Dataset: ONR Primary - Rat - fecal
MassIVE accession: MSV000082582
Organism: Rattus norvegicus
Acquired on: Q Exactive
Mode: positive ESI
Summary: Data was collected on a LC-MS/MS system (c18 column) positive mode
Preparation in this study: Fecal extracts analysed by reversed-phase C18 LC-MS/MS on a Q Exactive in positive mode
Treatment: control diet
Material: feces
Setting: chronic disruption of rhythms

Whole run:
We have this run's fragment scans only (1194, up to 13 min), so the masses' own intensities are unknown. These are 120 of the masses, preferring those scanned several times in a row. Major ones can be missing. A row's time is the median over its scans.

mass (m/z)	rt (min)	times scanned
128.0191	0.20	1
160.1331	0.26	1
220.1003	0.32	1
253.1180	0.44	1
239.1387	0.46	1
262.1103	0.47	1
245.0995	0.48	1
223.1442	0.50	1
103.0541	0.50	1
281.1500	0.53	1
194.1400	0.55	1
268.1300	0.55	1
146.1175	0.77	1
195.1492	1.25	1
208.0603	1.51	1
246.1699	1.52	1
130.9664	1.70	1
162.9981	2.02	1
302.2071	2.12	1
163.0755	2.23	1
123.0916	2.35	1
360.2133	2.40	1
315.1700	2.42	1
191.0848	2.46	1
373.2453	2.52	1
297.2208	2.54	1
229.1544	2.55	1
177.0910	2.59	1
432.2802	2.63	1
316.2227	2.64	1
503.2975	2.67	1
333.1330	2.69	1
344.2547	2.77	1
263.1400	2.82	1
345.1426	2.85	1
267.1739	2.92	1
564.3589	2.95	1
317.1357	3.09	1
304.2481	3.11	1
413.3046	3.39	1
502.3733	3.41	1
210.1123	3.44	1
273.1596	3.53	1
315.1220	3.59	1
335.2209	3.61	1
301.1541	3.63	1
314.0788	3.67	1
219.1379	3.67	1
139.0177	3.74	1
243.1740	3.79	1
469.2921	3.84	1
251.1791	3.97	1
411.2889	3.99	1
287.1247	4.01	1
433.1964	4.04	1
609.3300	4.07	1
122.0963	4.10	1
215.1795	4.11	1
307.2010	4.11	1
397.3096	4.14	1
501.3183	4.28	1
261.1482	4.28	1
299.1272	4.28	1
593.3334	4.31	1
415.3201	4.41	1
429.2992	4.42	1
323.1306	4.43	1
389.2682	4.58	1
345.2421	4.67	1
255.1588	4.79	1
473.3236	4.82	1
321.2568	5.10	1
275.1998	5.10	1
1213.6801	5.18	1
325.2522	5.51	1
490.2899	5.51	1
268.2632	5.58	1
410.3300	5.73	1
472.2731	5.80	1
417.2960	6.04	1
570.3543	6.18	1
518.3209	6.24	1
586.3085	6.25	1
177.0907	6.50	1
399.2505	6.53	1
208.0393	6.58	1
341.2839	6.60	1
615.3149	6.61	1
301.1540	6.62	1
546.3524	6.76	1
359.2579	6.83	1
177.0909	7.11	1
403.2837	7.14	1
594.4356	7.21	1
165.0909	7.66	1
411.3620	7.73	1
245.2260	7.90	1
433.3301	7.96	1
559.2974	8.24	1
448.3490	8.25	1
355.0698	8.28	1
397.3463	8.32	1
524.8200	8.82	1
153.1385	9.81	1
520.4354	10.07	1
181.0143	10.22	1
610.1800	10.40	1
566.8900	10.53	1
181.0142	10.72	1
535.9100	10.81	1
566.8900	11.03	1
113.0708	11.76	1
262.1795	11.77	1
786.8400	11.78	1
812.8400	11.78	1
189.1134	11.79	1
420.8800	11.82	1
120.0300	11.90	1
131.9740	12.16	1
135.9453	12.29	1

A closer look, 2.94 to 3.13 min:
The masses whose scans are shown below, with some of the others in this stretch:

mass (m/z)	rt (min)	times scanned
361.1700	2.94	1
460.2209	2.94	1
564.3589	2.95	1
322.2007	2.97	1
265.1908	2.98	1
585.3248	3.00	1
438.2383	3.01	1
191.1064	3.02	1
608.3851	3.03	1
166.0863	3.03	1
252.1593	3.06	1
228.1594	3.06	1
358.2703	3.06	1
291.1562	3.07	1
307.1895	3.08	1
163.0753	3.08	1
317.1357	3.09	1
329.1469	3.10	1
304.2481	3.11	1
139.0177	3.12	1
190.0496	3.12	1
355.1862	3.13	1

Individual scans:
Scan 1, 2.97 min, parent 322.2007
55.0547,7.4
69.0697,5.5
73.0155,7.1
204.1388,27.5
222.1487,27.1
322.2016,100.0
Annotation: Tentative composition C18H28NO4+.
Assigned peaks: m/z 55.0547 C4H7+; m/z 69.0697 C5H9+; m/z 204.1388 C13H18NO+; m/z 222.1487 C13H20NO2+; m/z 322.2016 precursor

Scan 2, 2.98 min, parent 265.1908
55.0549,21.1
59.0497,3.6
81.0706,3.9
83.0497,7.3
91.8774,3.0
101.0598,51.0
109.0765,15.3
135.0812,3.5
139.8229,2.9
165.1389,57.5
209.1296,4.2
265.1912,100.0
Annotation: Tentative composition C15H25N2O2+.
Assigned peaks: m/z 55.0549 C4H7+; m/z 59.0497 C3H7O+; m/z 81.0706 C6H9+; m/z 83.0497 C5H7O+; m/z 101.0598 C5H9O2+; m/z 109.0765 C6H9N2+; m/z 135.0812 C9H11O+; m/z 165.1389 C10H17N2+; m/z 265.1912 precursor

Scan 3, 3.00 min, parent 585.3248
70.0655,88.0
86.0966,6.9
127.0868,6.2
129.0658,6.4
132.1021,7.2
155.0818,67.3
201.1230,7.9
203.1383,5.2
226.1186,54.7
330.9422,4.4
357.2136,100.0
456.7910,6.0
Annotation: C26H45N6O9+; most likely C26H44N6O9 as [M+H]+. No structure assigned. Class: Polypeptides.
Assigned peaks: m/z 70.0655 C4H8N+; m/z 86.0966 C5H12N+; m/z 127.0868 C6H11N2O+; m/z 129.0658 C5H9N2O2+; m/z 132.1021 C6H14NO2+; m/z 155.0818 C7H11N2O2+; m/z 201.1230 C9H17N2O3+; m/z 203.1383 C9H19N2O3+; m/z 226.1186 C10H16N3O3+; m/z 357.2136 C16H29N4O5+

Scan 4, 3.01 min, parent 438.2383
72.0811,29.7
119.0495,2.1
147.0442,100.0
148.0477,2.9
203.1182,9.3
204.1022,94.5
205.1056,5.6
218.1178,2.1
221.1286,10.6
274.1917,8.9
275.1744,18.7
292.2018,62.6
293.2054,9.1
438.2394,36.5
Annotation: Tentative: Dicoumaroyl Spermidine (C25H31N3O4, [M+H]+), O=C(C=Cc1ccc(O)cc1)NCCCCNCCCNC(=O)C=Cc1ccc(O)cc1, or a close isomer. Compound class: Benzenoids / Benzene and substituted derivatives.
Assigned peaks: m/z 72.0811 C4H10N+; m/z 119.0495 C8H7O+; m/z 147.0442 C9H7O2+; m/z 203.1182 C12H15N2O+; m/z 204.1022 C12H14NO2+; m/z 221.1286 C12H17N2O2+; m/z 274.1917 C16H24N3O+; m/z 275.1744 C16H23N2O2+; m/z 292.2018 C16H26N3O2+; m/z 438.2394 precursor

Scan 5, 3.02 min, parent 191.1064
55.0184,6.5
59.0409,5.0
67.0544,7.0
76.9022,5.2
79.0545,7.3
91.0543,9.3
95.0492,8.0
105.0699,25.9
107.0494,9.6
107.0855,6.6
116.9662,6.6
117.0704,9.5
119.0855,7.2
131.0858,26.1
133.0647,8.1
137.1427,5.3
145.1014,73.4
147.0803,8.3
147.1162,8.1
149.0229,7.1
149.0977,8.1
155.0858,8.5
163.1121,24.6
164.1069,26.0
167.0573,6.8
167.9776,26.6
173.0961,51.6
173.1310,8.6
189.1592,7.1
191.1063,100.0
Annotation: Ion formula C12H15O2+; adduct and structure open.
Assigned peaks: m/z 55.0184 C3H3O+; m/z 67.0544 C5H7+; m/z 79.0545 C6H7+; m/z 91.0543 C7H7+; m/z 95.0492 C6H7O+ loss of C6H8O; m/z 105.0699 C8H9+ loss of C4H6O2; m/z 107.0494 C7H7O+ loss of C5H8O; m/z 107.0855 C8H11+ loss of C4H4O2; m/z 117.0704 C9H9+ loss of C3H6O2; m/z 119.0855 C9H11+ loss of C3H4O2; m/z 131.0858 C10H11+ loss of C2H4O2; m/z 133.0647 C9H9O+ loss of C3H6O; m/z 145.1014 C11H13+ loss of CH2O2; m/z 147.0803 C10H11O+ loss of C2H4O; m/z 147.1162 C11H15+ loss of CO2; m/z 155.0858 C12H11+ loss of 2 H2O; m/z 163.1121 C11H15O+ loss of CO; m/z 173.0961 C12H13O+ loss of H2O; m/z 191.1063 precursor

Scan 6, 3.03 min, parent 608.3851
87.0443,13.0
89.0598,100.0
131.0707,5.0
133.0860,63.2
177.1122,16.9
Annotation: HO-PEG13-OH, OCCOCCOCCOCCOCCOCCOCCOCCOCCOCCOCCOCCOCCO; C26H54O14, [M+NH4]+. No standard was run. Class: Organooxygen compounds.
Assigned peaks: m/z 87.0443 C4H7O2+; m/z 89.0598 C4H9O2+ (piece *CCOCCO); m/z 131.0707 C6H11O3+; m/z 133.0860 C6H13O3+ (piece *CCOCCOCCO); m/z 177.1122 C8H17O4+ (piece *CCOCCOCCOCCO)
Possible structures for C26H54O14 [M+NH4]+ (probability): HO-PEG13-OH, OCCOCCOCCOCCOCCOCCOCCOCCOCCOCCOCCOCCOCCO 0.97; other 0.03

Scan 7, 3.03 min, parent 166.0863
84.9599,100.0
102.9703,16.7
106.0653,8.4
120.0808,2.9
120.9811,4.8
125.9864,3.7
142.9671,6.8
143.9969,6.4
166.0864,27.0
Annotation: Ion formula C9H12NO2+; adduct and structure open. Much of the strong signal is not assigned to this ion.

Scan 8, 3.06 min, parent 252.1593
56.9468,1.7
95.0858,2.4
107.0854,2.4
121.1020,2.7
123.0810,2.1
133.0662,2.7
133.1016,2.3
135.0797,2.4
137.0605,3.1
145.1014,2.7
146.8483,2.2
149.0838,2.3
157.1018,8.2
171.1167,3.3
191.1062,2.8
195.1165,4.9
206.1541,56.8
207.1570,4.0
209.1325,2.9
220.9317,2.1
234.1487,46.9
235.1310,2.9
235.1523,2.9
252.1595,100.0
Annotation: C14H22NO3+; most likely C14H21NO3 as [M+H]+. No structure assigned.
Assigned peaks: m/z 95.0858 C7H11+; m/z 107.0854 C8H11+; m/z 121.1020 C9H13+; m/z 133.1016 C10H13+; m/z 135.0797 C9H11O+; m/z 137.0605 C8H9O2+; m/z 145.1014 C11H13+; m/z 157.1018 C12H13+; m/z 171.1167 C13H15+; m/z 191.1062 C12H15O2+ loss of C2H7NO; m/z 206.1541 C13H20NO+ loss of CH2O2; m/z 234.1487 C14H20NO2+ loss of H2O; m/z 252.1595 precursor
Possible structures for C14H21NO3 [M+H]+ (probability): CC(C)CC(NCCc1ccc(O)cc1)C(=O)O 0.10; 8-(5-hydroxy-6-methyl-2-pyridinyl)octanoic acid, Cc1nc(CCCCCCCC(=O)O)ccc1O 0.06; 2-[(2-hydroxy-2-phenylethyl)amino]-4-methylpentanoic acid, CC(C)CC(NCC(O)c1ccccc1)C(=O)O 0.05; other 0.79

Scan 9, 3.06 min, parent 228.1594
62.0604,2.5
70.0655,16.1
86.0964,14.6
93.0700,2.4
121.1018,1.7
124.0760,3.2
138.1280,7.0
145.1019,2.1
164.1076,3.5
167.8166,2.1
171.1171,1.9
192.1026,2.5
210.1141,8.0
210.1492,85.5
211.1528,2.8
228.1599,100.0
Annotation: Ion formula C12H22NO3+; adduct and structure open.
Assigned peaks: m/z 70.0655 C4H8N+; m/z 86.0964 C5H12N+; m/z 138.1280 C9H16N+ loss of C3H6O3; m/z 164.1076 C10H14NO+; m/z 210.1492 C12H20NO2+ loss of H2O; m/z 228.1599 precursor

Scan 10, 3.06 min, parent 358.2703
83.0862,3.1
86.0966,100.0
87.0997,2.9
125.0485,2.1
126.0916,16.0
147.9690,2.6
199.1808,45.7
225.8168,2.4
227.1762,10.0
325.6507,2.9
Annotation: C18H36N3O4+; most likely C18H35N3O4 as [M+H]+. No structure assigned.
Assigned peaks: m/z 86.0966 C5H12N+; m/z 126.0916 C7H12NO+; m/z 199.1808 C11H23N2O+; m/z 227.1762 C12H23N2O2+
Possible structures for C18H35N3O4 [M+H]+ (probability): Leu-leu-leu, CC(C)CC(N)C(=O)NC(CC(C)C)C(=O)NC(CC(C)C)C(=O)O 0.15; Ile-Ile-Ile, CCC(C)C(N)C(=O)NC(C(=O)NC(C(=O)O)C(C)CC)C(C)CC 0.04; other 0.81

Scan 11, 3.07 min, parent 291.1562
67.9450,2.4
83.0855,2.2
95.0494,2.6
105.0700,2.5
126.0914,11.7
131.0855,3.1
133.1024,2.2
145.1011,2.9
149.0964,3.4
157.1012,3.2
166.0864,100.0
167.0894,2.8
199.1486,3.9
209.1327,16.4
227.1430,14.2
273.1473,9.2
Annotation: Tentative composition C15H24NaO4+. The call may need more than this one scan. Much of the strong signal is not assigned to this ion.

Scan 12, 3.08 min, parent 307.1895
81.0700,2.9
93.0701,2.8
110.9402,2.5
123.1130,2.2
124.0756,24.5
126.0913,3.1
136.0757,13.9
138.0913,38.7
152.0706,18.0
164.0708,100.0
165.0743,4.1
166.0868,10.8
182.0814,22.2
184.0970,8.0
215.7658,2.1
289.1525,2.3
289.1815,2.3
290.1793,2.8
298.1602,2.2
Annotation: No formula scored well. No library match.

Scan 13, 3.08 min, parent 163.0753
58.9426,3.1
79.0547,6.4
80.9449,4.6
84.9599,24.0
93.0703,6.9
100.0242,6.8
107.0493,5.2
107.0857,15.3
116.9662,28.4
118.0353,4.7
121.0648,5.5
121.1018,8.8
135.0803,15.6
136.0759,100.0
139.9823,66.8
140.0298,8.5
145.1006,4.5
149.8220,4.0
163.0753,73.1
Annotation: Ion formula C10H11O2+; adduct and structure open. Much of the strong signal is not assigned to this ion.

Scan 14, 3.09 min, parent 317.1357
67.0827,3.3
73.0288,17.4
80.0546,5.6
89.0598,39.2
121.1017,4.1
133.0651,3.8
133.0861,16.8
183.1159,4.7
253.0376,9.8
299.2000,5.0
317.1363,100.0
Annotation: Tentative composition C16H22NaO5+. This scan alone may not settle the call.
Assigned peaks: m/z 73.0288 C3H5O2+; m/z 89.0598 C4H9O2+; m/z 121.1017 C9H13+; m/z 133.0651 C9H9O+; m/z 133.0861 C6H13O3+; m/z 183.1159 C14H15+; m/z 317.1363 precursor

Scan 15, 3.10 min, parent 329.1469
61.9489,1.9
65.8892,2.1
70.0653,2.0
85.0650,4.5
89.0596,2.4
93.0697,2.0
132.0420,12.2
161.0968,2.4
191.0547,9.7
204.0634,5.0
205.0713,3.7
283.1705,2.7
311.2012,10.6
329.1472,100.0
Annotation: C16H22N2NaO4+; most likely C16H22N2O4 as [M+Na]+. No structure assigned.
Assigned peaks: m/z 70.0653 C4H8N+; m/z 85.0650 C5H9O+; m/z 93.0697 C7H9+; m/z 132.0420 C6H7NNaO+; m/z 161.0968 C11H13O+; m/z 191.0547 C8H10NNaO3+•; m/z 204.0634 C9H11NNaO3+; m/z 205.0713 C9H12NNaO3+•; m/z 329.1472 precursor
Possible structures for C16H22N2O4 [M+Na]+ (probability): inproquone, CCCOC1=C(N2CC2)C(=O)C(OCCC)=C(N2CC2)C1=O 0.43; other 0.57

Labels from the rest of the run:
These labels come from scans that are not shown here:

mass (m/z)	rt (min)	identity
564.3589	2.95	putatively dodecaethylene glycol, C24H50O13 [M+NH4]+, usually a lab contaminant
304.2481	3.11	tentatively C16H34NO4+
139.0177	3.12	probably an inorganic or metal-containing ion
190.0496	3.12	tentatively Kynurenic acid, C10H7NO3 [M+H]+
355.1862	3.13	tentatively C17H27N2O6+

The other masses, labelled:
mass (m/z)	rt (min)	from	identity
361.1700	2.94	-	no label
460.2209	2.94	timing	probably [M+Na]+ of the molecule that gives 438.2383 (tentatively Dicoumaroyl Spermidine or an isomer)
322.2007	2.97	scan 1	tentatively C18H28NO4+
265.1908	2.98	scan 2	tentatively C15H25N2O2+
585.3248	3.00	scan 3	probably C26H44N6O9 [M+H]+
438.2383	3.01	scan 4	tentatively Dicoumaroyl Spermidine or an isomer, C25H31N3O4 [M+H]+
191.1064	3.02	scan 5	C12H15O2+
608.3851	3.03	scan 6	HO-PEG13-OH, C26H54O14 [M+NH4]+, usually a lab contaminant
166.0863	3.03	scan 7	probably C9H12NO2+ (the spectrum may be mixed)
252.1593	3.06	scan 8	probably C14H21NO3 [M+H]+
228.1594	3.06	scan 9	C12H22NO3+
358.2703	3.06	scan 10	probably C18H35N3O4 [M+H]+
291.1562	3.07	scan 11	tentatively C15H24NaO4+ (the spectrum may be mixed)
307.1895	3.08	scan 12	no label
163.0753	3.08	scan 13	probably C10H11O2+ (the spectrum may be mixed)
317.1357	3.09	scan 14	tentatively C16H22NaO5+
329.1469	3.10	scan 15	probably C16H22N2O4 [M+Na]+

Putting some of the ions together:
- At 3.01 min, 2 masses probably come from one molecule, tentatively Dicoumaroyl Spermidine or an isomer (C25H31N3O4): 438.2383 [M+H]+ and 460.2209 [M+Na]+.